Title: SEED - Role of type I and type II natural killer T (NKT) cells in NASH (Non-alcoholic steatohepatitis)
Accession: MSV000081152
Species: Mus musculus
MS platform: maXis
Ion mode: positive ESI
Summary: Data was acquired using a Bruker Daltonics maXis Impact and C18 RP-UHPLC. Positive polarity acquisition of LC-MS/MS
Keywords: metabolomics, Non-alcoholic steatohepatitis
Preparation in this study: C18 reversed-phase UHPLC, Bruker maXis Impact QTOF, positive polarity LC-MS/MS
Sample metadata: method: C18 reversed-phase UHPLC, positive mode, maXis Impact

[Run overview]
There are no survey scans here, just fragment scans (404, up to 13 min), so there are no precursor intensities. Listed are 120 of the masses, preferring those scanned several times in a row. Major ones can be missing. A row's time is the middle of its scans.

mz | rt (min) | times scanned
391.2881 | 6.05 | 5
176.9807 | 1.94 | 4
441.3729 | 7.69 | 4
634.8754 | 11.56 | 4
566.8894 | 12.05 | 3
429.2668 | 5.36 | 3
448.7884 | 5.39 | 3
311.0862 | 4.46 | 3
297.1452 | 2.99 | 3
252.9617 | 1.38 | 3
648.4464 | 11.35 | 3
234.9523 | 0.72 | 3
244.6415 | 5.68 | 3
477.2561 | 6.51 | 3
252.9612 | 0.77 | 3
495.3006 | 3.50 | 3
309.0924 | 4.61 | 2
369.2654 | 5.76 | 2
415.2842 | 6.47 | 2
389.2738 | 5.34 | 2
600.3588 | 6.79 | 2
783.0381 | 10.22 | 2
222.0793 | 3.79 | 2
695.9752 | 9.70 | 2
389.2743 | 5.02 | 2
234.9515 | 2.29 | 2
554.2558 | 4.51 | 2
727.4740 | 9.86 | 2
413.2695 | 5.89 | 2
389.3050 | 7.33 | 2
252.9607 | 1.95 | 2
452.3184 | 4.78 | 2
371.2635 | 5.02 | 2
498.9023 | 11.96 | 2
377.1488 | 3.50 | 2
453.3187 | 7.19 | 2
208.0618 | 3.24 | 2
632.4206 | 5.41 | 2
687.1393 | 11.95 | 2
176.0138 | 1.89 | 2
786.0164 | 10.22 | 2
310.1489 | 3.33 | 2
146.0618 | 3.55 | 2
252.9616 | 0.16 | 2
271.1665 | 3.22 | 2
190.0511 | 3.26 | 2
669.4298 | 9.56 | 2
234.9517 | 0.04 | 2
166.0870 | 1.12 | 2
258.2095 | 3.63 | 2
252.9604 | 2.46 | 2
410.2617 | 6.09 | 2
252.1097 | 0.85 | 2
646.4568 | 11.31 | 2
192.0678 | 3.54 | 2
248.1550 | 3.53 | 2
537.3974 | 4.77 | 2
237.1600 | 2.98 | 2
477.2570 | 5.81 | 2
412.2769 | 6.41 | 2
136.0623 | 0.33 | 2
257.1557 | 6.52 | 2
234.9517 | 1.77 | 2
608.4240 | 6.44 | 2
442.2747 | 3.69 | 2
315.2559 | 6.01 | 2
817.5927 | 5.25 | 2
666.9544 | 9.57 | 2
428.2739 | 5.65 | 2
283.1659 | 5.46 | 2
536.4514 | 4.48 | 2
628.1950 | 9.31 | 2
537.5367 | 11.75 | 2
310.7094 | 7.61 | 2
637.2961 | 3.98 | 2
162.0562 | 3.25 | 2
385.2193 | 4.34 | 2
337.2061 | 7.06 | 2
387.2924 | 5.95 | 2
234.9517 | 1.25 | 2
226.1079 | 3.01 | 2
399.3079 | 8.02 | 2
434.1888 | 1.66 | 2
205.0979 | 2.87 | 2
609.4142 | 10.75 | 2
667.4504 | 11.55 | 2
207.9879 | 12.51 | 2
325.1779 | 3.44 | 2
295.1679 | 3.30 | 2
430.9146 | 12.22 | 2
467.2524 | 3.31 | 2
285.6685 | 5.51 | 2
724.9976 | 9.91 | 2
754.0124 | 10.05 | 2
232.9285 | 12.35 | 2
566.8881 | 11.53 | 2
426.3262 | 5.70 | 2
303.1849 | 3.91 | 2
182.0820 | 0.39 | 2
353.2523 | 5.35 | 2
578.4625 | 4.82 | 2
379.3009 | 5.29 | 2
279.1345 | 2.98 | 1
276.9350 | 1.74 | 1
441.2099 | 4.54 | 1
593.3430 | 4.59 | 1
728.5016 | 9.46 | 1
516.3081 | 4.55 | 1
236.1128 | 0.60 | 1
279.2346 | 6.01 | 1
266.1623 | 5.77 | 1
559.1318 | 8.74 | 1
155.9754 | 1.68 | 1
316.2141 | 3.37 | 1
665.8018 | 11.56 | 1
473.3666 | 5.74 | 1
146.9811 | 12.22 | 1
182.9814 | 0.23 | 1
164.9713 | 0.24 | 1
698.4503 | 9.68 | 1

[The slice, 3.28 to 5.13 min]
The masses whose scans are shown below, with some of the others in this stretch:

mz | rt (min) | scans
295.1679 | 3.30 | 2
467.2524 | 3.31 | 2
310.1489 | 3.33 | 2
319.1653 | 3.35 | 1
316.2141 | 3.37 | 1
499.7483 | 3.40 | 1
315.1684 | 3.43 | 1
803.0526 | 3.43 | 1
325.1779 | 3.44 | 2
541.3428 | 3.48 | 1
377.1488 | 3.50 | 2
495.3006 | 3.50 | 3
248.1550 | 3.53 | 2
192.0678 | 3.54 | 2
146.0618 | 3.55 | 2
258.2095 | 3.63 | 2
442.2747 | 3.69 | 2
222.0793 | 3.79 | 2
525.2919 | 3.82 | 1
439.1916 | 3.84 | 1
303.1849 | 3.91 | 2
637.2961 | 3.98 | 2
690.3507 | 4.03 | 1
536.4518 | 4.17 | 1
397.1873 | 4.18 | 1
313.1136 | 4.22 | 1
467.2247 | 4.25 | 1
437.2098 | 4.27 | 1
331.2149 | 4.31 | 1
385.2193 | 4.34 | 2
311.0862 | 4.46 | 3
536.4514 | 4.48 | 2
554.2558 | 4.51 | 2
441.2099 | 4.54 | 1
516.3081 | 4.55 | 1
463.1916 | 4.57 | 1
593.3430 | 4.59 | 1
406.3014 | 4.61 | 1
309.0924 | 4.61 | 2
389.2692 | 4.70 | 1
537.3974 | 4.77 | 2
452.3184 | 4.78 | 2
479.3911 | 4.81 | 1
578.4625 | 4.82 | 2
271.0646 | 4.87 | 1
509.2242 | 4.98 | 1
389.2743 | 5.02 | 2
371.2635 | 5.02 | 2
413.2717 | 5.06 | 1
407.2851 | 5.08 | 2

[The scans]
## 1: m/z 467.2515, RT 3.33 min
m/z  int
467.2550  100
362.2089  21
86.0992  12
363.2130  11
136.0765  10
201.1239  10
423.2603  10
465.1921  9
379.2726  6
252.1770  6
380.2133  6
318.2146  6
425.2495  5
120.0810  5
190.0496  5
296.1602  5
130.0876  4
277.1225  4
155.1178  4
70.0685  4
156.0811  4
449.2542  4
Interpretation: Ion formula probably C20H36N4NaO7+. This ion alone may not settle the call. (p = 0.73).
Assigned peaks:
130.0876 C6H12NO2+
136.0765 C8H10NO+
318.2146 C16H29N3NaO2+
423.2603 C19H36N4NaO5+
467.2550 C20H36N4NaO7+ (precursor)

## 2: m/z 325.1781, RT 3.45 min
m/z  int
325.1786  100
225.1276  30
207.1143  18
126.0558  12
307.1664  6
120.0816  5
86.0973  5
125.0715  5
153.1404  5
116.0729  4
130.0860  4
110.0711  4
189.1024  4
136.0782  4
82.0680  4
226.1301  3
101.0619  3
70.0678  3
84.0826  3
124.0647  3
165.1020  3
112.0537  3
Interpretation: Ion formula probably C16H25N2O5+. This scan alone may not settle the call. (p = 0.64).
Assigned peaks:
84.0826 C5H10N+
86.0973 C5H12N+
101.0619 C5H9O2+
116.0729 C5H10NO2+
120.0816 C8H10N+
125.0715 C6H9N2O+
126.0558 C6H8NO2+
130.0860 C6H12NO2+
136.0782 C8H10NO+
153.1404 C9H17N2+
165.1020 C9H13N2O+
189.1024 C11H13N2O+
207.1143 C11H15N2O2+
225.1276 C11H17N2O3+
307.1664 C16H23N2O4+
325.1786 C16H25N2O5+ (precursor)

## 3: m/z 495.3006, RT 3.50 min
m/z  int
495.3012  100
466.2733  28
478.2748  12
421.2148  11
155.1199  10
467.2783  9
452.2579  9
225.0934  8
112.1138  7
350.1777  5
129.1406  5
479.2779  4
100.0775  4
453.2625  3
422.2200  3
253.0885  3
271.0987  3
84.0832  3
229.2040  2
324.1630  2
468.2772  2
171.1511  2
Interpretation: Likely formula C28H38N4O4 ([M+H]+, ion C28H39N4O4+). (p = 0.77). Likely class: Macrolactams.
Chance of each structure for C28H38N4O4 [M+H]+:
O=C1CC2NCCCNCCCCN(CCCN1)C(=O)CCc1ccc(O)c(c1)Oc1ccc2cc1 (in silico): 0.17
other: 0.83
Assigned peaks:
84.0832 C5H10N+
100.0775 C5H10NO+
112.1138 C7H14N+
129.1406 C7H17N2+
155.1199 C8H15N2O+
171.1511 C9H19N2O+
225.0934 C15H13O2+
229.2040 C11H25N4O+
253.0885 C16H13O3+
324.1630 C20H22NO3+
350.1777 C22H24NO3+
421.2148 C25H29N2O4+
452.2579 C26H34N3O4+
466.2733 C27H36N3O4+
478.2748 C28H36N3O4+
495.3012 C28H39N4O4+ (precursor)

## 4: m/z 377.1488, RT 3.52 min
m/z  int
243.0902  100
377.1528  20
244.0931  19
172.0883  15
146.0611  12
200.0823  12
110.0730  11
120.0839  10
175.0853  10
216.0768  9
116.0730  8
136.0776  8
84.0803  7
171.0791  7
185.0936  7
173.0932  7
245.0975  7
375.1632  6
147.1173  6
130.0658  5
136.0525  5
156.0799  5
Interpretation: Likely Riboflavin, Cc1cc2nc3c(=O)[nH]c(=O)nc-3n(CC(O)C(O)C(O)CO)c2cc1C (C17H20N4O6, [M+H]+). (p = 0.87). Likely class: Pteridines and derivatives.
Chance of each structure for C17H20N4O6 [M+H]+:
Riboflavin, Cc1cc2nc3c(=O)[nH]c(=O)nc-3n(CC(O)C(O)C(O)CO)c2cc1C: 0.87
other: 0.13
Assigned peaks:
84.0803 C5H10N+
110.0730 C5H8N3+
116.0730 C5H10NO2+
130.0658 C9H8N+
136.0525 C6H6N3O+
136.0776 C8H10NO+
146.0611 C9H8NO+
147.1173 C11H15+
171.0791 C7H11N2O3+
172.0883 C10H10N3+
185.0936 C8H13N2O3+
200.0823 C11H10N3O+
216.0768 C11H10N3O2+
377.1528 C17H21N4O6+ (precursor)

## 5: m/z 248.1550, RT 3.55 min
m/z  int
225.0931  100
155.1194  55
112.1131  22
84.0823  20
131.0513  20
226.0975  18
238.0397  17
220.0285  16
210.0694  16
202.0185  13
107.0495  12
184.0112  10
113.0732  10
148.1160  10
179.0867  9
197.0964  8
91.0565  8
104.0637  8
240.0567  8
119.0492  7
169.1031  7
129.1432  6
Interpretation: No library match. Formula: undetermined. Fragments with one fitting formula: 113.0732 C5H9N2O+, 112.1131 C7H14N+, 84.0823 C5H10N+. Often a marker: 84.0823 (lysine or pipecolate immonium); isomers are possible.

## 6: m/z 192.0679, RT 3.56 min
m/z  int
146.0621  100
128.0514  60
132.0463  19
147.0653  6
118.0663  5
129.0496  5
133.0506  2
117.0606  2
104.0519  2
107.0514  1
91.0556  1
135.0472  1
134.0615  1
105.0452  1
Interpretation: Likely (2-oxo-2,3-dihydro-1H-indol-3-yl)acetic acid, O=C(O)CC1C(O)=Nc2ccccc21 (C10H9NO3, [M+H]+). (p = 0.80). Likely class: Indoles and derivatives. This scan alone may not settle the call.
Chance of each structure for C10H9NO3 [M+H]+:
(2-oxo-2,3-dihydro-1H-indol-3-yl)acetic acid, O=C(O)CC1C(O)=Nc2ccccc21: 0.80
other: 0.20
Assigned peaks:
118.0663 C8H8N+
128.0514 C9H6N+
132.0463 C8H6NO+ (*C1C(O)=Nc2ccccc21)
146.0621 C9H8NO+

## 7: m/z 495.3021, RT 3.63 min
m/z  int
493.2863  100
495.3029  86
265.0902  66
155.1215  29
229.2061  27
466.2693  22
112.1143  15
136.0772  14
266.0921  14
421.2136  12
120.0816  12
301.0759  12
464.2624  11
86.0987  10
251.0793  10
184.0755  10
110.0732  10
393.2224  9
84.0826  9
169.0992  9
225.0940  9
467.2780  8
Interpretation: Likely formula C28H38N4O4 ([M+H]+, ion C28H39N4O4+). This scan alone may not settle the call. (p = 0.84).
Chance of each structure for C28H38N4O4 [M+H]+:
O=C1CC2NCCCNCCCCN(CCCN1)C(=O)CCc1ccc(O)c(c1)Oc1ccc2cc1 (in silico): 0.11
O=C1CC2NCCCNCCCCN(CCCN1)C(=O)C(Cc1ccc(O)cc1)c1cc2ccc1O (in silico): 0.03
other: 0.86
Assigned peaks:
84.0826 C5H10N+
86.0987 C5H12N+
110.0732 C5H8N3+
112.1143 C7H14N+
120.0816 C8H10N+
136.0772 C8H10NO+
169.0992 C8H13N2O2+
225.0940 C15H13O2+
229.2061 C11H25N4O+
251.0793 C10H11N4O4+
393.2224 C24H29N2O3+
421.2136 C25H29N2O4+
464.2624 C27H34N3O4+
466.2693 C27H36N3O4+
495.3029 C28H39N4O4+ (precursor)

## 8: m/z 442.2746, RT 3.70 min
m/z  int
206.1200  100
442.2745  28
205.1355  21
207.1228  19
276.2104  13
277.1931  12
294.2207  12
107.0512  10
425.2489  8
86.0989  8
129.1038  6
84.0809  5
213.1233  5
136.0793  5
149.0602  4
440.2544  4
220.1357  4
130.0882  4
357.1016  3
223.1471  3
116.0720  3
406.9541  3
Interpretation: Likely formula C25H35N3O4 ([M+H]+, ion C25H36N3O4+). (p = 0.85).
Chance of each structure for C25H35N3O4 [M+H]+:
NCCCCN(CCCNC(=O)CCc1ccc(O)cc1)C(=O)CCc1ccc(O)cc1 (in silico): 0.11
O=C(CCc1ccc(O)cc1)NCCCCNCCCNC(=O)CCc1ccc(O)cc1 (in silico): 0.05
other: 0.84
Assigned peaks:
84.0809 C5H10N+
86.0989 C5H12N+
107.0512 C7H7O+
129.1038 C6H13N2O+
149.0602 C9H9O2+
205.1355 C12H17N2O+
206.1200 C12H16NO2+
213.1233 C10H17N2O3+
276.2104 C16H26N3O+
277.1931 C16H25N2O2+
425.2489 C25H33N2O4+
442.2745 C25H36N3O4+ (precursor)

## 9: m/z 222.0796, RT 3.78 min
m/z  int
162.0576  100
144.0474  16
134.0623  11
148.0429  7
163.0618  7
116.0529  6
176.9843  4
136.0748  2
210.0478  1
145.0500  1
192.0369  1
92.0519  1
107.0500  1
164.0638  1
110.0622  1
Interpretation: Likely formula C8H15NO4S ([M+H]+, ion C8H16NO4S+). (p = 0.78).
Assigned peaks:
116.0529 C5H10NS+
134.0623 C8H8NO+
144.0474 C6H10NOS+
148.0429 C5H10NO2S+
162.0576 C6H12NO2S+

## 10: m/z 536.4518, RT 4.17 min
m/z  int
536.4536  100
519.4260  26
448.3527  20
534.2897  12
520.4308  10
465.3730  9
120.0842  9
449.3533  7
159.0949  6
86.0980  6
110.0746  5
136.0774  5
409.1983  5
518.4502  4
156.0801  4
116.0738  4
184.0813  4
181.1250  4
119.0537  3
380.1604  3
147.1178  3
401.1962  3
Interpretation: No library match. Formula: undetermined. Precursor loses NH3 to 519.4260. Fragments with one fitting formula: 86.0980 C5H12N+. Often a marker: 86.0980 (leucine or isoleucine immonium); isomers are possible.

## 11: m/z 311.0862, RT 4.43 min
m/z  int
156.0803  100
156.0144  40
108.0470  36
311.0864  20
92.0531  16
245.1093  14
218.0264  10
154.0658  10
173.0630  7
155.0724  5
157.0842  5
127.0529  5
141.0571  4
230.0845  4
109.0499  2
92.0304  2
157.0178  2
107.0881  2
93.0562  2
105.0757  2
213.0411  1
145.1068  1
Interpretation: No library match. Ranked ion formulas (unconfirmed): C17H15N2O2S+ 0.53. The first would be C17H14N2O2S as [M+H]+. Assuming C17H15N2O2S+: fragments: 245.1093 C17H13N2+, 156.0803 C11H10N+, 156.0144 C6H6NO2S+, 154.0658 C11H8N+, 127.0529 C5H7N2O2+.

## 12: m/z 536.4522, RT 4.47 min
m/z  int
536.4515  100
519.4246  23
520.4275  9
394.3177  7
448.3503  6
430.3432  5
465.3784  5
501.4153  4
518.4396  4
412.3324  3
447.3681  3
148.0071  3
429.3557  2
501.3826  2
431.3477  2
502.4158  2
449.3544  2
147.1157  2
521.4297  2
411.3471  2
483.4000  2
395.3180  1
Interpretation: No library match. Formula: undetermined. Precursor loses NH3 to 519.4246, H2O to 518.4396, H2O + NH3 to 501.4153.

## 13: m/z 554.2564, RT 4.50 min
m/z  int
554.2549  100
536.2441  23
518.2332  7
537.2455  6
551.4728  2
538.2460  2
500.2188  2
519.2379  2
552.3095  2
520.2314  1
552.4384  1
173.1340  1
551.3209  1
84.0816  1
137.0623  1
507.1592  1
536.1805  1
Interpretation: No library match. Formula: undetermined. Precursor loses H2O to 536.2441, 2 H2O to 518.2332.

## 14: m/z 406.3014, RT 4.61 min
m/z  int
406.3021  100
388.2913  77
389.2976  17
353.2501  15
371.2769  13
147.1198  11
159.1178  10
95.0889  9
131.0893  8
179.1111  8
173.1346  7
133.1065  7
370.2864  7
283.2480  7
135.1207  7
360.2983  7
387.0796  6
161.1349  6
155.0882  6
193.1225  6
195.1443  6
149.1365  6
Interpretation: Ion formula probably C24H40NO4+. This scan alone may not settle the call. (p = 0.74).
Chance of each structure for C24H39NO4 [M+H]+:
CC(CCC(=O)O)C1CCC2C3NC(=O)CC4CC(O)CCC4(C)C3CCC12C: 0.07
CC(CCC(=O)O)C1CCC2C3CCC4CC(O)CCC4(C)C3CC(=O)NC12C: 0.04
other: 0.89
Assigned peaks:
155.0882 C12H11+
159.1178 C12H15+
161.1349 C12H17+
173.1346 C13H17+
193.1225 C12H17O2+
353.2501 C24H33O2+
388.2913 C24H38NO3+
406.3021 C24H40NO4+ (precursor)

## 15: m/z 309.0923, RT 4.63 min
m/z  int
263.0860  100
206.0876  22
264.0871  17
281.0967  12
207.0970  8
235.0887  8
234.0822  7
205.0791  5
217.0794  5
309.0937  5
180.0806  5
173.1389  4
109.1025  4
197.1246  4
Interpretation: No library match. Formula: undetermined. Precursor loses CO to 281.0967, CH2O2 to 263.0860.

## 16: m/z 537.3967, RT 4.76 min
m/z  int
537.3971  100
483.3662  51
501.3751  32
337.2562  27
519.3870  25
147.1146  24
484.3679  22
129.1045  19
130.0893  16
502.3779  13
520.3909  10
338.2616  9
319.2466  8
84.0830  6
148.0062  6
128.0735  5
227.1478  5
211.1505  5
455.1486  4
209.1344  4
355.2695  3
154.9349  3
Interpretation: [M+H]+ of C30H52N2O6; best candidate, uncertain: Lys-CA, CC(CCC(=O)NC(CCCCN)C(=O)O)C1CCC2C3C(O)CC4CC(O)CCC4(C)C3CC(O)C12C. (p = 0.55). Likely class: Steroids and steroid derivatives.
Chance of each structure for C30H52N2O6 [M+H]+:
Lys-CA, CC(CCC(=O)NC(CCCCN)C(=O)O)C1CCC2C3C(O)CC4CC(O)CCC4(C)C3CC(O)C12C: 0.55
other: 0.45
Assigned peaks:
84.0830 C5H10N+
129.1045 C6H13N2O+
147.1146 C6H15N2O2+
209.1344 C16H17+
211.1505 C16H19+
319.2466 C17H35O5+
483.3662 C30H47N2O3+
501.3751 C30H49N2O4+
519.3870 C30H51N2O5+
537.3971 C30H53N2O6+ (precursor)

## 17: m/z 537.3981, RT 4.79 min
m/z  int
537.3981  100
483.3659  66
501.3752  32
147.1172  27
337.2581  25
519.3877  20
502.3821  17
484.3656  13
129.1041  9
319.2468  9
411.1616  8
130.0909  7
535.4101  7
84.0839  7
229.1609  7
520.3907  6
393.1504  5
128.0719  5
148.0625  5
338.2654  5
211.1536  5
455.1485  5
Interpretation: [M+H]+ of C30H52N2O6; best candidate, uncertain: Lys-CA, CC(CCC(=O)NC(CCCCN)C(=O)O)C1CCC2C3C(O)CC4CC(O)CCC4(C)C3CC(O)C12C. (p = 0.54).
Chance of each structure for C30H52N2O6 [M+H]+:
Lys-CA, CC(CCC(=O)NC(CCCCN)C(=O)O)C1CCC2C3C(O)CC4CC(O)CCC4(C)C3CC(O)C12C: 0.54
other: 0.46
Assigned peaks:
128.0719 C6H10NO2+
129.1041 C6H13N2O+
147.1172 C11H15+
148.0625 C5H10NO4+
229.1609 C16H21O+
319.2468 C17H35O5+
337.2581 C17H37O6+
483.3659 C30H47N2O3+
484.3656 C27H50NO6+
501.3752 C30H49N2O4+
519.3877 C30H51N2O5+
537.3981 C30H53N2O6+ (precursor)

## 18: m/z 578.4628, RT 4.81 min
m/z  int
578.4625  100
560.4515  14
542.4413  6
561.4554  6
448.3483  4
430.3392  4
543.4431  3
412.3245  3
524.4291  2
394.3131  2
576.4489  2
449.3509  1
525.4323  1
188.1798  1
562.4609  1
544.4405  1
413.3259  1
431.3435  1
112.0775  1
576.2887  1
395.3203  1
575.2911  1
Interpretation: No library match. Formula: undetermined. Precursor loses H2O to 560.4515, 2 H2O to 542.4413, 3 H2O to 524.4291.

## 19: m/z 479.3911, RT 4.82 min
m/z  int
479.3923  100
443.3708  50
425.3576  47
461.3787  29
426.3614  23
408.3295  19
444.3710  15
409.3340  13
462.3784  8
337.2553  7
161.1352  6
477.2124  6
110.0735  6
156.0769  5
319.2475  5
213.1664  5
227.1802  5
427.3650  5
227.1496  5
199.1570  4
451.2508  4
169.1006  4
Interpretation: Likely Putrescine-CA, CC(CCC(=O)NCCCCN)C1CCC2C3C(O)CC4CC(O)CCC4(C)C3CC(O)C12C or a close isomer (C28H50N2O4, [M+H]+). (p = 0.88).
Chance of each structure for C28H50N2O4 [M+H]+:
Putrescine-CA, CC(CCC(=O)NCCCCN)C1CCC2C3C(O)CC4CC(O)CCC4(C)C3CC(O)C12C: 0.48
CC(CCC(=O)NCCCCN)C1CCC2C3C(O)C(O)C4CC(O)CCC4(C)C3CCC12C (in silico): 0.03
other: 0.49
Assigned peaks:
161.1352 C12H17+
169.1006 C13H13+
213.1664 C16H21+
227.1802 C17H23+
408.3295 C28H42NO+
409.3340 C25H45O4+
425.3576 C28H45N2O+
443.3708 C28H47N2O2+
461.3787 C28H49N2O3+
479.3923 C28H51N2O4+ (precursor)

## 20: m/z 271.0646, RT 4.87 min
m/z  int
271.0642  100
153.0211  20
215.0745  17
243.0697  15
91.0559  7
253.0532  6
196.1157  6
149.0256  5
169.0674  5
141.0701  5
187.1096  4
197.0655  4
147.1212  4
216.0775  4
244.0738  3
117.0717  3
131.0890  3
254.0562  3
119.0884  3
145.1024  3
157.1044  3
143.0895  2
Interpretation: The ion is C15H11O5+. This scan alone may not settle the call.

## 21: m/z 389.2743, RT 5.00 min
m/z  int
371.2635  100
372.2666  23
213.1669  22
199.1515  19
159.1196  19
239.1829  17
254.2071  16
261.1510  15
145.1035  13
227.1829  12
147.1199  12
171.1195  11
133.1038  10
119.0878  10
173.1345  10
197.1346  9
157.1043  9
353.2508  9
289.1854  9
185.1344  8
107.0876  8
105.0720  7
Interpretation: Likely formula C24H40O6 ([M+H-2H2O]+, ion C24H37O4+). (p = 0.83). Likely class: Steroids and steroid derivatives. This scan alone may not settle the call.
Chance of each structure for C24H40O6 [M+H-2H2O]+:
alpha-Phocaecholic acid, CC(CC(O)C(=O)O)C1CCC2C3C(O)CC4CC(O)CCC4(C)C3CC(O)C12C: 0.18
CC(CCC(=O)OO)C1CCC2C3C(O)CC4CC(O)CCC4(C)C3CC(O)C12C: 0.07
other: 0.75
Assigned peaks:
105.0720 C8H9+
107.0876 C8H11+
119.0878 C9H11+
133.1038 C10H13+
145.1035 C11H13+
159.1196 C12H15+
171.1195 C13H15+
173.1345 C13H17+
185.1344 C14H17+
197.1346 C15H17+
199.1515 C15H19+
213.1669 C16H21+
227.1829 C17H23+
239.1829 C18H23+
261.1510 C16H21O3+
353.2508 C24H33O2+
371.2635 C24H35O3+

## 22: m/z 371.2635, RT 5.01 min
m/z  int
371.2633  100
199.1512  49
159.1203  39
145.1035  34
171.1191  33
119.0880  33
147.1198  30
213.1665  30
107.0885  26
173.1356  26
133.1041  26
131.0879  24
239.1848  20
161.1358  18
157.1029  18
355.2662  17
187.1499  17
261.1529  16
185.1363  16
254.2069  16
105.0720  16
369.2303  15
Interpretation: Likely formula C24H38O5 ([M+H-2H2O]+, ion C24H35O3+). (p = 0.75). Likely class: Steroids and steroid derivatives.
Assigned peaks:
105.0720 C8H9+
119.0880 C9H11+
131.0879 C10H11+
145.1035 C11H13+
147.1198 C11H15+
157.1029 C12H13+
171.1191 C13H15+
173.1356 C13H17+
187.1499 C14H19+
199.1512 C15H19+
213.1665 C16H21+
261.1529 C16H21O3+
371.2633 C24H35O3+ (precursor)

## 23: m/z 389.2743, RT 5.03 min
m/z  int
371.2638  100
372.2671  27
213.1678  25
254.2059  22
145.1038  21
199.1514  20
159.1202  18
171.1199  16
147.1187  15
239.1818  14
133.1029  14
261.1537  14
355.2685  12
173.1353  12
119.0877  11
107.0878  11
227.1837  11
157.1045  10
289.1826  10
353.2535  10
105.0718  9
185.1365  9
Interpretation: Elutes with scan 22, and the two masses fit one molecule, C24H38O5, as [M+H-2H2O]+ there and [M+H-H2O]+ here. That would make the ion C24H37O4+.
Chance of each structure for C24H40O6 [M+H-2H2O]+:
alpha-Phocaecholic acid, CC(CC(O)C(=O)O)C1CCC2C3C(O)CC4CC(O)CCC4(C)C3CC(O)C12C: 0.18
CC(CCC(=O)OO)C1CCC2C3C(O)CC4CC(O)CCC4(C)C3CC(O)C12C: 0.07
other: 0.75
Assigned peaks:
105.0718 C8H9+
107.0878 C8H11+
119.0877 C9H11+
133.1029 C10H13+
145.1038 C11H13+
147.1187 C11H15+
171.1199 C13H15+
173.1353 C13H17+
199.1514 C15H19+
213.1678 C16H21+
227.1837 C17H23+
239.1818 C18H23+
289.1826 C18H25O3+
353.2535 C24H33O2+
371.2638 C24H35O3+

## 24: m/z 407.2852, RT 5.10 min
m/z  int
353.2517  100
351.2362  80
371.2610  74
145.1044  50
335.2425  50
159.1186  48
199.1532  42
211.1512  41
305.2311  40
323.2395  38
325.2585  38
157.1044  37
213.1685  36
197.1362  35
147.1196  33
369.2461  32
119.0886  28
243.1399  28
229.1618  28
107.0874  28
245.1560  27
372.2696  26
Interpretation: Appears at about the same time as scan 21, and the two masses fit one molecule, C24H40O6, as [M+H-2H2O]+ there and [M+H-H2O]+ here. The ion is then C24H39O5+.
Chance of each structure for C24H38O5 [M+H]+:
3beta,7alpha,12alpha-Trihydroxychol-5-en-24-oic Acid, CC(CCC(=O)O)C1CCC2C3C(O)C=C4CC(O)CCC4(C)C3CC(O)C12C: 0.10
other: 0.90
Assigned peaks:
107.0874 C8H11+
147.1196 C11H15+
159.1186 C12H15+
197.1362 C15H17+
211.1512 C16H19+
229.1618 C16H21O+
245.1560 C16H21O2+
323.2395 C23H31O+
325.2585 C23H33O+
335.2425 C24H31O+
353.2517 C24H33O2+
371.2610 C24H35O3+

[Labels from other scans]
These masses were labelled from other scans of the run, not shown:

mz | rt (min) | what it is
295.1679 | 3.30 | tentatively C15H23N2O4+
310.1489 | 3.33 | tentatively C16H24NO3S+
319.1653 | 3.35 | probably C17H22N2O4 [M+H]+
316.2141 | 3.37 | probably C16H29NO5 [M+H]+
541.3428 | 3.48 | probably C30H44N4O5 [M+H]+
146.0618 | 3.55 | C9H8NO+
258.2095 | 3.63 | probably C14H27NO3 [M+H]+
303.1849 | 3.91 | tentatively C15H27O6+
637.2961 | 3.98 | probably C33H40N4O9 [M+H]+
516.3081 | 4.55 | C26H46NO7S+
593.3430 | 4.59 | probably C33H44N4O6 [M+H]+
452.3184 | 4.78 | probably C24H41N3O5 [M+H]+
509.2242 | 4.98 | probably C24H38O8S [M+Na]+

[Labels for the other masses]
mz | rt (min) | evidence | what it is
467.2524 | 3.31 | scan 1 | tentatively C20H36N4NaO7+
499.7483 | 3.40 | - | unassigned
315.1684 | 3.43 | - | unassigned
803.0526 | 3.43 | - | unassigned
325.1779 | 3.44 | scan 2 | tentatively C16H25N2O5+
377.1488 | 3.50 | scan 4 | likely Riboflavin, C17H20N4O6 [M+H]+
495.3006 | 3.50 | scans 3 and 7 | probably C28H38N4O4 [M+H]+
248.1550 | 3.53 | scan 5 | unassigned
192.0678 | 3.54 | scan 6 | likely (2-oxo-2,3-dihydro-1H-indol-3-yl)acetic acid, C10H9NO3 [M+H]+
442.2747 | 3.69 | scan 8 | probably C25H35N3O4 [M+H]+
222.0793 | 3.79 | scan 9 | probably C8H15NO4S [M+H]+
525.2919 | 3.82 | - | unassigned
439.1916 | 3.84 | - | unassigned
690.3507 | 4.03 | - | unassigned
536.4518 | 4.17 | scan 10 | unassigned
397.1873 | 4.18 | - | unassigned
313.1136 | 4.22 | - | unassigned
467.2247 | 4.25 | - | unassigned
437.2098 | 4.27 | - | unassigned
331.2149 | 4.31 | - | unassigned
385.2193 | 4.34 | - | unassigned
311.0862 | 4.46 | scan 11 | unassigned
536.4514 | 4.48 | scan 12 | unassigned
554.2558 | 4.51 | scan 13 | unassigned
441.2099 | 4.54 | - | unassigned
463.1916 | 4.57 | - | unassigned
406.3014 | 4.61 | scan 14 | tentatively C24H40NO4+
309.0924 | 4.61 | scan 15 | unassigned
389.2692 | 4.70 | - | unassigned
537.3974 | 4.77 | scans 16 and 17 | tentatively Lys-CA, C30H52N2O6 [M+H]+
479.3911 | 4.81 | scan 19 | likely Putrescine-CA or an isomer, C28H50N2O4 [M+H]+
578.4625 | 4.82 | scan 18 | unassigned
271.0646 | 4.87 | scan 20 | probably C15H11O5+
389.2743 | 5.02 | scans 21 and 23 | probably C24H40O6 [M+H-2H2O]+
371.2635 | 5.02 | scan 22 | probably C24H38O5 [M+H-2H2O]+
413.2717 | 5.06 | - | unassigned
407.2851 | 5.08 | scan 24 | probably C24H38O5 [M+H]+